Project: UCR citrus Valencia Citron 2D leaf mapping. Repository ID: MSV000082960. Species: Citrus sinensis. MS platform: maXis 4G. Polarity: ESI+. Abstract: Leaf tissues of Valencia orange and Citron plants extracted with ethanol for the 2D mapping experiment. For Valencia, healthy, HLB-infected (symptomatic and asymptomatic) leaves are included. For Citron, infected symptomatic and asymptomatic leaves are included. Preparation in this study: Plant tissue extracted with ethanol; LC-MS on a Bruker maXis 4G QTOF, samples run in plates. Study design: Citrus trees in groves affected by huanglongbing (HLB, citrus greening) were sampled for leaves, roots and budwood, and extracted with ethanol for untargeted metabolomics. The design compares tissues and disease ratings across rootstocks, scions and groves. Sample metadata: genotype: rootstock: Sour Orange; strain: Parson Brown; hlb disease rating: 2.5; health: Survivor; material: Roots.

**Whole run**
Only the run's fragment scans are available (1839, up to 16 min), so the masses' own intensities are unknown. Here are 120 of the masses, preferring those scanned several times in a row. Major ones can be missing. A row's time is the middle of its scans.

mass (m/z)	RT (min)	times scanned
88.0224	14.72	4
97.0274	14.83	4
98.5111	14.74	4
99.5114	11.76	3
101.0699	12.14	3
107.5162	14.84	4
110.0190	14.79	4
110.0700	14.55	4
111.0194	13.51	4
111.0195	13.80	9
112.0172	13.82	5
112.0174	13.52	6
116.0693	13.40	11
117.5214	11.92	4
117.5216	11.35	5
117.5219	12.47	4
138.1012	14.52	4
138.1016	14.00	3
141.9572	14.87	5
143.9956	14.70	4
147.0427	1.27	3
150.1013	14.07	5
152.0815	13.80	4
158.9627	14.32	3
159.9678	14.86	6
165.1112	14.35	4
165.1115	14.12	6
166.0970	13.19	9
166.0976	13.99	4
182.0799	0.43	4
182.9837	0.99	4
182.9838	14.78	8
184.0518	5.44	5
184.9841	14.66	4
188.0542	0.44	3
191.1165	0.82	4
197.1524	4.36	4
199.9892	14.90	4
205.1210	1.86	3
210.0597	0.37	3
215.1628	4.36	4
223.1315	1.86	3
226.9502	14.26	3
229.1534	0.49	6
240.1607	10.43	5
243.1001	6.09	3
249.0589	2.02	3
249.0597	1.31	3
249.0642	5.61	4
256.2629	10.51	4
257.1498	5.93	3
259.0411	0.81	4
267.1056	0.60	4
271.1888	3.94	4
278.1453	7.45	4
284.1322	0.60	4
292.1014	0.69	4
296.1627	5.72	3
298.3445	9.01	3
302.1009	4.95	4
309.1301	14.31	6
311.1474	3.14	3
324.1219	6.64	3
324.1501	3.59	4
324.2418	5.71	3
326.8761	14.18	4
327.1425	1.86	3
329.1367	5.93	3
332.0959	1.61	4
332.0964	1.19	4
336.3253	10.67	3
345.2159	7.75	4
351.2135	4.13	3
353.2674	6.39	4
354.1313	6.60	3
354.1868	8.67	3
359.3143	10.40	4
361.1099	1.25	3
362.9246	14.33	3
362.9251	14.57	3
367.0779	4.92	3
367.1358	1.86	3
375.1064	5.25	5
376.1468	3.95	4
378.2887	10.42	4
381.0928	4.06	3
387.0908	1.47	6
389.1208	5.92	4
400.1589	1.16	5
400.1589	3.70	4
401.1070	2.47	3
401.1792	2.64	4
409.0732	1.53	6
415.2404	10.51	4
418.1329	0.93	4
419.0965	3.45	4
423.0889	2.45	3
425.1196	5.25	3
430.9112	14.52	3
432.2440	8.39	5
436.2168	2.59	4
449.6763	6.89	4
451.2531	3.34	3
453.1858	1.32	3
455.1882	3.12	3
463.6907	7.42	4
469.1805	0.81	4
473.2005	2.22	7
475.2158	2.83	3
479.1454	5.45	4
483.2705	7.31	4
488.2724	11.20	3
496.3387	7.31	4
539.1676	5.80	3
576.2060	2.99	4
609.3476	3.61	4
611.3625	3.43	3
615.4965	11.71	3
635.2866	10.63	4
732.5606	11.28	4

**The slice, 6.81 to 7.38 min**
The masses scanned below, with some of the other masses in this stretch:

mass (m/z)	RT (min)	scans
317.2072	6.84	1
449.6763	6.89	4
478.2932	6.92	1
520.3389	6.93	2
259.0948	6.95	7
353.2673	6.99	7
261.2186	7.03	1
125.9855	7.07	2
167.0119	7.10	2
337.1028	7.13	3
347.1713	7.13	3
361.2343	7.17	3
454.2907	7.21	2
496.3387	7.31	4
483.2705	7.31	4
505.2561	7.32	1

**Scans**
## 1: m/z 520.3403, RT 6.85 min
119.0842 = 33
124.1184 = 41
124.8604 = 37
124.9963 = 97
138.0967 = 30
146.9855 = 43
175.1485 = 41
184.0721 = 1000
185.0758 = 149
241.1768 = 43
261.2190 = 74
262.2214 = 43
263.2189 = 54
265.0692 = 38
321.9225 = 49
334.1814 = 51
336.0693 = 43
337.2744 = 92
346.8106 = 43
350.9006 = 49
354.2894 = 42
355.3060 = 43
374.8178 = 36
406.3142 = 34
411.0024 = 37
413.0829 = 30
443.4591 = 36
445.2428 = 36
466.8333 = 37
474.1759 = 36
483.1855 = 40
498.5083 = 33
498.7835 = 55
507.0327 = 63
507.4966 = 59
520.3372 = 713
Tentatively the lipid LPC 18:2 (C26H50NO7P, [M+H]+).
Fragment ions: m/z 184.0721 C5H15NO4P+ | m/z 241.1768 C14H25O3+ | m/z 261.2190 C18H29O+ | m/z 263.2189 C14H31O4+ | m/z 520.3372 precursor

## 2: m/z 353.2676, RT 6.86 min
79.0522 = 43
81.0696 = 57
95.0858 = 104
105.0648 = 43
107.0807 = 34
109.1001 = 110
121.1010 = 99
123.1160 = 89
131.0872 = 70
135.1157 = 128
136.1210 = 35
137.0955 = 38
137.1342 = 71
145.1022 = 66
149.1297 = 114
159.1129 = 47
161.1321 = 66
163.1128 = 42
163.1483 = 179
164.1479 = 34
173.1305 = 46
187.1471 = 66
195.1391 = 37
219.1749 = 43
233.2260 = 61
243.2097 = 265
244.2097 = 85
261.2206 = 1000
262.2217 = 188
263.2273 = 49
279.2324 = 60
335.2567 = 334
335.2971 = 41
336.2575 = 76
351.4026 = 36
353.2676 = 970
Composition C21H37O4+; not identified further. Class: Fatty Acyls.
Fragment ions: m/z 79.0522 C6H7+ | m/z 81.0696 C6H9+ | m/z 95.0858 C7H11+ | m/z 109.1001 C8H13+ | m/z 121.1010 C9H13+ | m/z 123.1160 C9H15+ | m/z 135.1157 C10H15+ | m/z 161.1321 C12H17+ | m/z 173.1305 C13H17+ | m/z 187.1471 C14H19+ | m/z 233.2260 C17H29+ | m/z 243.2097 C18H27+ | m/z 261.2206 C18H29O+ loss of C3H8O3 | m/z 335.2567 C21H35O3+ loss of H2O | m/z 353.2676 precursor

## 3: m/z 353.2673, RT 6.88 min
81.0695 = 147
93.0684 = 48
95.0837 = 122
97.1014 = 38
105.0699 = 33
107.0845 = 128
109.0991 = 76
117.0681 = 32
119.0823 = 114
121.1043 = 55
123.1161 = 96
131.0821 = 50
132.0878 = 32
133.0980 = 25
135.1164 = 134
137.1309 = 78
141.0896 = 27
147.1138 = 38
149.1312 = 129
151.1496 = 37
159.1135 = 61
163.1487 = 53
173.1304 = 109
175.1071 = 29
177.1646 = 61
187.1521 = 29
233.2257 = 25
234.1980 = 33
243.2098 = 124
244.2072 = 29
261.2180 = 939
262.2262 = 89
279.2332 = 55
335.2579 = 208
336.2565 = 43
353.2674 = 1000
Composition C21H37O4+; not identified further.
Fragment ions: m/z 81.0695 C6H9+ | m/z 93.0684 C7H9+ | m/z 95.0837 C7H11+ | m/z 97.1014 C7H13+ | m/z 107.0845 C8H11+ | m/z 109.0991 C8H13+ | m/z 123.1161 C9H15+ | m/z 135.1164 C10H15+ | m/z 137.1309 C10H17+ | m/z 149.1312 C11H17+ | m/z 173.1304 C13H17+ | m/z 243.2098 C18H27+ | m/z 261.2180 C18H29O+ loss of C3H8O3 | m/z 335.2579 C21H35O3+ loss of H2O | m/z 353.2674 precursor

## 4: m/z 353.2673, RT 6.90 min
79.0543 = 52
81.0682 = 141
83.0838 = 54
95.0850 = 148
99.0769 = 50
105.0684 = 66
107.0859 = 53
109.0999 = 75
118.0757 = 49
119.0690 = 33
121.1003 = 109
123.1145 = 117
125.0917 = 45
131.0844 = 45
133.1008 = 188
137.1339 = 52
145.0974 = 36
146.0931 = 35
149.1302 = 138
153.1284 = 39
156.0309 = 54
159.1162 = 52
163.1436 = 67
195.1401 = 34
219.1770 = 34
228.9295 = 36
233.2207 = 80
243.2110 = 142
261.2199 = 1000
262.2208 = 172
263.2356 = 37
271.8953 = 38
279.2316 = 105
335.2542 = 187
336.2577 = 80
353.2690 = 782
Composition C21H37O4+; not identified further. Class: Fatty Acyls.
Fragment ions: m/z 79.0543 C6H7+ | m/z 81.0682 C6H9+ | m/z 83.0838 C6H11+ | m/z 95.0850 C7H11+ | m/z 105.0684 C8H9+ | m/z 107.0859 C8H11+ | m/z 109.0999 C8H13+ | m/z 121.1003 C9H13+ | m/z 123.1145 C9H15+ | m/z 131.0844 C10H11+ | m/z 133.1008 C10H13+ | m/z 149.1302 C11H17+ | m/z 159.1162 C12H15+ | m/z 261.2199 C18H29O+ loss of C3H8O3 | m/z 279.2316 C18H31O2+ loss of C3H6O2 | m/z 335.2542 C21H35O3+ loss of H2O | m/z 353.2690 precursor

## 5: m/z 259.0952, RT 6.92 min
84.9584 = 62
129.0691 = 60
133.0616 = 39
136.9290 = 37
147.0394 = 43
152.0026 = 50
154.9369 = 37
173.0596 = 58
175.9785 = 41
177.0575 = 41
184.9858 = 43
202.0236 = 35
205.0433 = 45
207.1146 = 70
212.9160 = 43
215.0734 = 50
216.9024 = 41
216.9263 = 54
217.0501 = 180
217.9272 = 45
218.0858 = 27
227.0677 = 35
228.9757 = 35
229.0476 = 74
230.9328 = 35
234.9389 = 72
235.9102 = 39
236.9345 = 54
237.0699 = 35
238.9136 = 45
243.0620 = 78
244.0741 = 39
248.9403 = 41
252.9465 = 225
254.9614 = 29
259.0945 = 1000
Tentative composition C15H15O4+.

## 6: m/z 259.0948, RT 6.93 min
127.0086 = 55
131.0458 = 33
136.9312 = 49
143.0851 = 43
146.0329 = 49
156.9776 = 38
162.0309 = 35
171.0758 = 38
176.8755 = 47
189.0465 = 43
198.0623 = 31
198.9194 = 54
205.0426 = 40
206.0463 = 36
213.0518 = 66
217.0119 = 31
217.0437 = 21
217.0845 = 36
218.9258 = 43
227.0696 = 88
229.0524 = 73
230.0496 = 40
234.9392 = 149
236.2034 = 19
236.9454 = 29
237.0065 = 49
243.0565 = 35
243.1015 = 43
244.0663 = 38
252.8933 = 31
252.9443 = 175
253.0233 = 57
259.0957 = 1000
Tentative composition C15H15O4+.

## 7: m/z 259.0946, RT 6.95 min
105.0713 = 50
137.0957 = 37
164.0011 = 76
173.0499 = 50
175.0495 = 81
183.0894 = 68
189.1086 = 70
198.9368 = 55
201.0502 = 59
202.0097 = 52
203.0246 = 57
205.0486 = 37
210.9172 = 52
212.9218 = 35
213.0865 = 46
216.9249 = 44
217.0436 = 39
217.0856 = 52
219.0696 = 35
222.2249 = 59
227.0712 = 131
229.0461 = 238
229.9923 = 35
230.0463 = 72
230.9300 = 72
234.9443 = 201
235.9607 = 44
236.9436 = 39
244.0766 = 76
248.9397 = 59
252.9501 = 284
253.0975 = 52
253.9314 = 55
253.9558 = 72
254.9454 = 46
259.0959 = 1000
Composition C15H15O4+; not identified further. This scan alone may not settle the call.

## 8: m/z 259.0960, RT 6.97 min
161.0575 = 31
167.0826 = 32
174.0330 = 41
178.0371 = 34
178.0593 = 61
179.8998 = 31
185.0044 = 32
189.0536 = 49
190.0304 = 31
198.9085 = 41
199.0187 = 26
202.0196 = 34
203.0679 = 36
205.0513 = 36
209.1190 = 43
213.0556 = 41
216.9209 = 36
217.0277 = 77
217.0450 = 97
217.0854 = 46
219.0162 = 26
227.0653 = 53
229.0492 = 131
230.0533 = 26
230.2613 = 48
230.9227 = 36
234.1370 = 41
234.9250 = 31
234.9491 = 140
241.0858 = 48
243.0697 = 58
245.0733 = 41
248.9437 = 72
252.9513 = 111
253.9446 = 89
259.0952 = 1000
Tentative composition C15H15O4+.

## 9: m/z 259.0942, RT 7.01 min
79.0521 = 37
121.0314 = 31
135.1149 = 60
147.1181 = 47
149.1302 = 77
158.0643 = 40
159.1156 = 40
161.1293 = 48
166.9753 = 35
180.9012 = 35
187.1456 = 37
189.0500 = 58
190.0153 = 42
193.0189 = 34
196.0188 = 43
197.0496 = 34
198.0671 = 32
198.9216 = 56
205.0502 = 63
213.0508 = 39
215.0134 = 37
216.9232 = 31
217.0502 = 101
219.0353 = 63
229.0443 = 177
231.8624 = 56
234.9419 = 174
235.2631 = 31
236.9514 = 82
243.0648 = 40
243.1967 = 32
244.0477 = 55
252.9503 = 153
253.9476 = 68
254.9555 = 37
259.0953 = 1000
Composition C15H15O4+; not identified further. This scan alone may not settle the call.

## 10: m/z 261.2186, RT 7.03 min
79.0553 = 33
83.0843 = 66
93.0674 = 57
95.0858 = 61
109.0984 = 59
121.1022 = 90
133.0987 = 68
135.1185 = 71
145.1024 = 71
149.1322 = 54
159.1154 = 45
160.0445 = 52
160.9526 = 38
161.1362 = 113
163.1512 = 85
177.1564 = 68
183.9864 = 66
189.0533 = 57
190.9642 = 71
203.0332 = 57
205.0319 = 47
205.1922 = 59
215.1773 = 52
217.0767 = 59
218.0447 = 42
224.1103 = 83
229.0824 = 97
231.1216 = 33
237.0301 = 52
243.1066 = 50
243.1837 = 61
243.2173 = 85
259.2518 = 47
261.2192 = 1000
Composition C18H29O+; not identified further. May be an in-source fragment.

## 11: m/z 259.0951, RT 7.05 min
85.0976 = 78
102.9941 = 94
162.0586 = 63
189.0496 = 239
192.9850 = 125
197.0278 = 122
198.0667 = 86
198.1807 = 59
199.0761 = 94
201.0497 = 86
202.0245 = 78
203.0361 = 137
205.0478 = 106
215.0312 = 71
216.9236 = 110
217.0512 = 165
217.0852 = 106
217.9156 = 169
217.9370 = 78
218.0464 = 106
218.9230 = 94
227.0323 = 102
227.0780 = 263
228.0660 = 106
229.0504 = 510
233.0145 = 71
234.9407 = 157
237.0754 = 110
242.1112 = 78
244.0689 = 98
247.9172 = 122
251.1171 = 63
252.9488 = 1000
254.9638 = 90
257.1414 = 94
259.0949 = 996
Composition C15H15O4+; not identified further. This scan alone may not settle the call. Much of the strong signal is not assigned to this ion.

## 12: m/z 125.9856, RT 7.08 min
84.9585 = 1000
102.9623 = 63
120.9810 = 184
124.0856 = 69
Likely calcium adduct ion: CaC3H4NO2+. This scan alone may not settle the call.

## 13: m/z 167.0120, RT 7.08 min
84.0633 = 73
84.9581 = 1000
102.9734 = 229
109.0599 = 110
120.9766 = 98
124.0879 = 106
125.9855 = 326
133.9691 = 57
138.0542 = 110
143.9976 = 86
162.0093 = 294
Likely manganese adduct ion: MnC6H10NO+.

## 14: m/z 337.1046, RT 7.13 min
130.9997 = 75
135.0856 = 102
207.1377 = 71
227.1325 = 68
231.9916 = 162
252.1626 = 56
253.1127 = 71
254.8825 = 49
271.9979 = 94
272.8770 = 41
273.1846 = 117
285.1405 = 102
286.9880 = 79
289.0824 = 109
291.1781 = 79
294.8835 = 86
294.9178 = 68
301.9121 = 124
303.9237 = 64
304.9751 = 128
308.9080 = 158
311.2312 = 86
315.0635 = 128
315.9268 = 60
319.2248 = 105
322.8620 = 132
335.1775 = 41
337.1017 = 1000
Tentative composition C18H18NaO5+. Another ion of the same compound would help confirm this.

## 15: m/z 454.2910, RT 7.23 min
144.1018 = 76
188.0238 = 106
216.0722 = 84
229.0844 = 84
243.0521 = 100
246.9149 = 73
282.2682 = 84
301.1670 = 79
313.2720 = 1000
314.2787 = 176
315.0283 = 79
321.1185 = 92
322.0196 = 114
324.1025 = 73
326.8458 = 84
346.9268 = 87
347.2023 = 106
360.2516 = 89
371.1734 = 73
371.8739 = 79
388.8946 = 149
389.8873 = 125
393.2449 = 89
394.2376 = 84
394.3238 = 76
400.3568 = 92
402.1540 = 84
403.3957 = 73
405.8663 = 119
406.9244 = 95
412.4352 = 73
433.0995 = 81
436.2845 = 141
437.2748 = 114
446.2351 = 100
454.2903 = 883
lysophosphatidylethanolamine; LPE 16:0; C21H44NO7P; [M+H]+.
Fragment ions: m/z 144.1018 C7H14NO2+ | m/z 313.2720 C19H37O3+ | m/z 454.2903 precursor

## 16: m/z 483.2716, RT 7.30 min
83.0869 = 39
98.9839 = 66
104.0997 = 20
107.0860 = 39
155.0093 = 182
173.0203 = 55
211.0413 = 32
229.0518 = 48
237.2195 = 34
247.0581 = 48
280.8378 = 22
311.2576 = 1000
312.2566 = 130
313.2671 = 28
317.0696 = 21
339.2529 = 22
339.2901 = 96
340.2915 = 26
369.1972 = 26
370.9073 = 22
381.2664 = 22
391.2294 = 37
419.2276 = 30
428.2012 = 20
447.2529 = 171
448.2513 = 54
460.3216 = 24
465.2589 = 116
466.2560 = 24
Likely formula C22H43O9P ([M+H]+, ion C22H44O9P+). Class: Glycerophospholipids.
Fragment ions: m/z 98.9839 H4O4P+ | m/z 155.0093 C3H8O5P+ | m/z 311.2576 C19H35O3+ | m/z 465.2589 C22H42O8P+ loss of H2O

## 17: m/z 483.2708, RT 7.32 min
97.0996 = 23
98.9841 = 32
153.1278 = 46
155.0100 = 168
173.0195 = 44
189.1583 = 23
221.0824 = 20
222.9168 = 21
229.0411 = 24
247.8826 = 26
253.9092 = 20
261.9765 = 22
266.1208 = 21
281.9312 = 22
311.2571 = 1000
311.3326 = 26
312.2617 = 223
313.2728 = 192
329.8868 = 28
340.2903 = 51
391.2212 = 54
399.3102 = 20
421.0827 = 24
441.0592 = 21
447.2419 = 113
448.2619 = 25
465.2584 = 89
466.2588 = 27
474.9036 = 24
Likely formula C22H43O9P ([M+H]+, ion C22H44O9P+). Class: Glycerophospholipids.
Fragment ions: m/z 173.0195 C3H10O6P+ | m/z 311.2571 C19H35O3+ | m/z 313.2728 C19H37O3+ | m/z 391.2212 C19H36O6P+ loss of C3H8O3 | m/z 465.2584 C22H42O8P+ loss of H2O

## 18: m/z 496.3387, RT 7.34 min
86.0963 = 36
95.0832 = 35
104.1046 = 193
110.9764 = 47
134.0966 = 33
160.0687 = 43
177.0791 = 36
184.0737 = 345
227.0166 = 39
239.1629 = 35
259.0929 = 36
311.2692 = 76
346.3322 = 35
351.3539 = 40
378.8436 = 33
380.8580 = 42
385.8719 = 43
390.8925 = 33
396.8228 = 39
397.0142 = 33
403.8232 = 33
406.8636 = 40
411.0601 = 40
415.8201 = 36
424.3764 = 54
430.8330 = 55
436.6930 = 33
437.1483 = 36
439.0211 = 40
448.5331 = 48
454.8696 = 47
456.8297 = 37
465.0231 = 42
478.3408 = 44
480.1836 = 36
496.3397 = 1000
Tentative composition C24H51NO7P+.

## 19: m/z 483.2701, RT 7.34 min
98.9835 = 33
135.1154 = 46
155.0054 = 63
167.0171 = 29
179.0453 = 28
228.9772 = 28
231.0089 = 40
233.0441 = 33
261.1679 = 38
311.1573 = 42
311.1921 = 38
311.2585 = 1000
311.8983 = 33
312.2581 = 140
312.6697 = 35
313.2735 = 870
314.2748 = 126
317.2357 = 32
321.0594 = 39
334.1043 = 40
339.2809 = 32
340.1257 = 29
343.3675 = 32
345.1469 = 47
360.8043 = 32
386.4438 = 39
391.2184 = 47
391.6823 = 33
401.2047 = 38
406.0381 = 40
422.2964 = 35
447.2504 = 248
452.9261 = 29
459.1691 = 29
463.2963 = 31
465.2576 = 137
Composition C22H44O9P+; not identified further. This scan alone may not settle the call.

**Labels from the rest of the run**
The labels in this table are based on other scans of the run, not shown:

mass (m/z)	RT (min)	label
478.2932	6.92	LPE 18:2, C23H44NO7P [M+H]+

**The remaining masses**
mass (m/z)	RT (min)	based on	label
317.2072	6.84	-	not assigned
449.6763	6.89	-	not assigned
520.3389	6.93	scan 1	tentatively LPC 18:2, C26H50NO7P [M+H]+
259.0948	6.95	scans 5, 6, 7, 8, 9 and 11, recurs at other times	tentatively C15H15O4+ (perhaps background, or a peak's tail)
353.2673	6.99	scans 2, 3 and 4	C21H37O4+
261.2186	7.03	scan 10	probably C18H29O+
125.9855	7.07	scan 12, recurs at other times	probably a calcium adduct ion (perhaps background, or a peak's tail)
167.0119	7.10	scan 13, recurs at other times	probably a manganese adduct ion (perhaps background, or a peak's tail)
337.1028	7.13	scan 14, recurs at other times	tentatively C18H18NaO5+ (perhaps background, or a peak's tail)
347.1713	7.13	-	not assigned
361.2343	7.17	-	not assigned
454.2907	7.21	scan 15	LPE 16:0, C21H44NO7P [M+H]+
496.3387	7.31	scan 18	tentatively C24H51NO7P+
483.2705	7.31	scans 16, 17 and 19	probably C22H43O9P [M+H]+
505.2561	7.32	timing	probably [M+Na]+ of the molecule that gives 483.2705 (C22H43O9P)

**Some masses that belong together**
- At 7.31 min, 2 masses probably come from one molecule, C22H43O9P: 483.2705 [M+H]+ and 505.2561 [M+Na]+.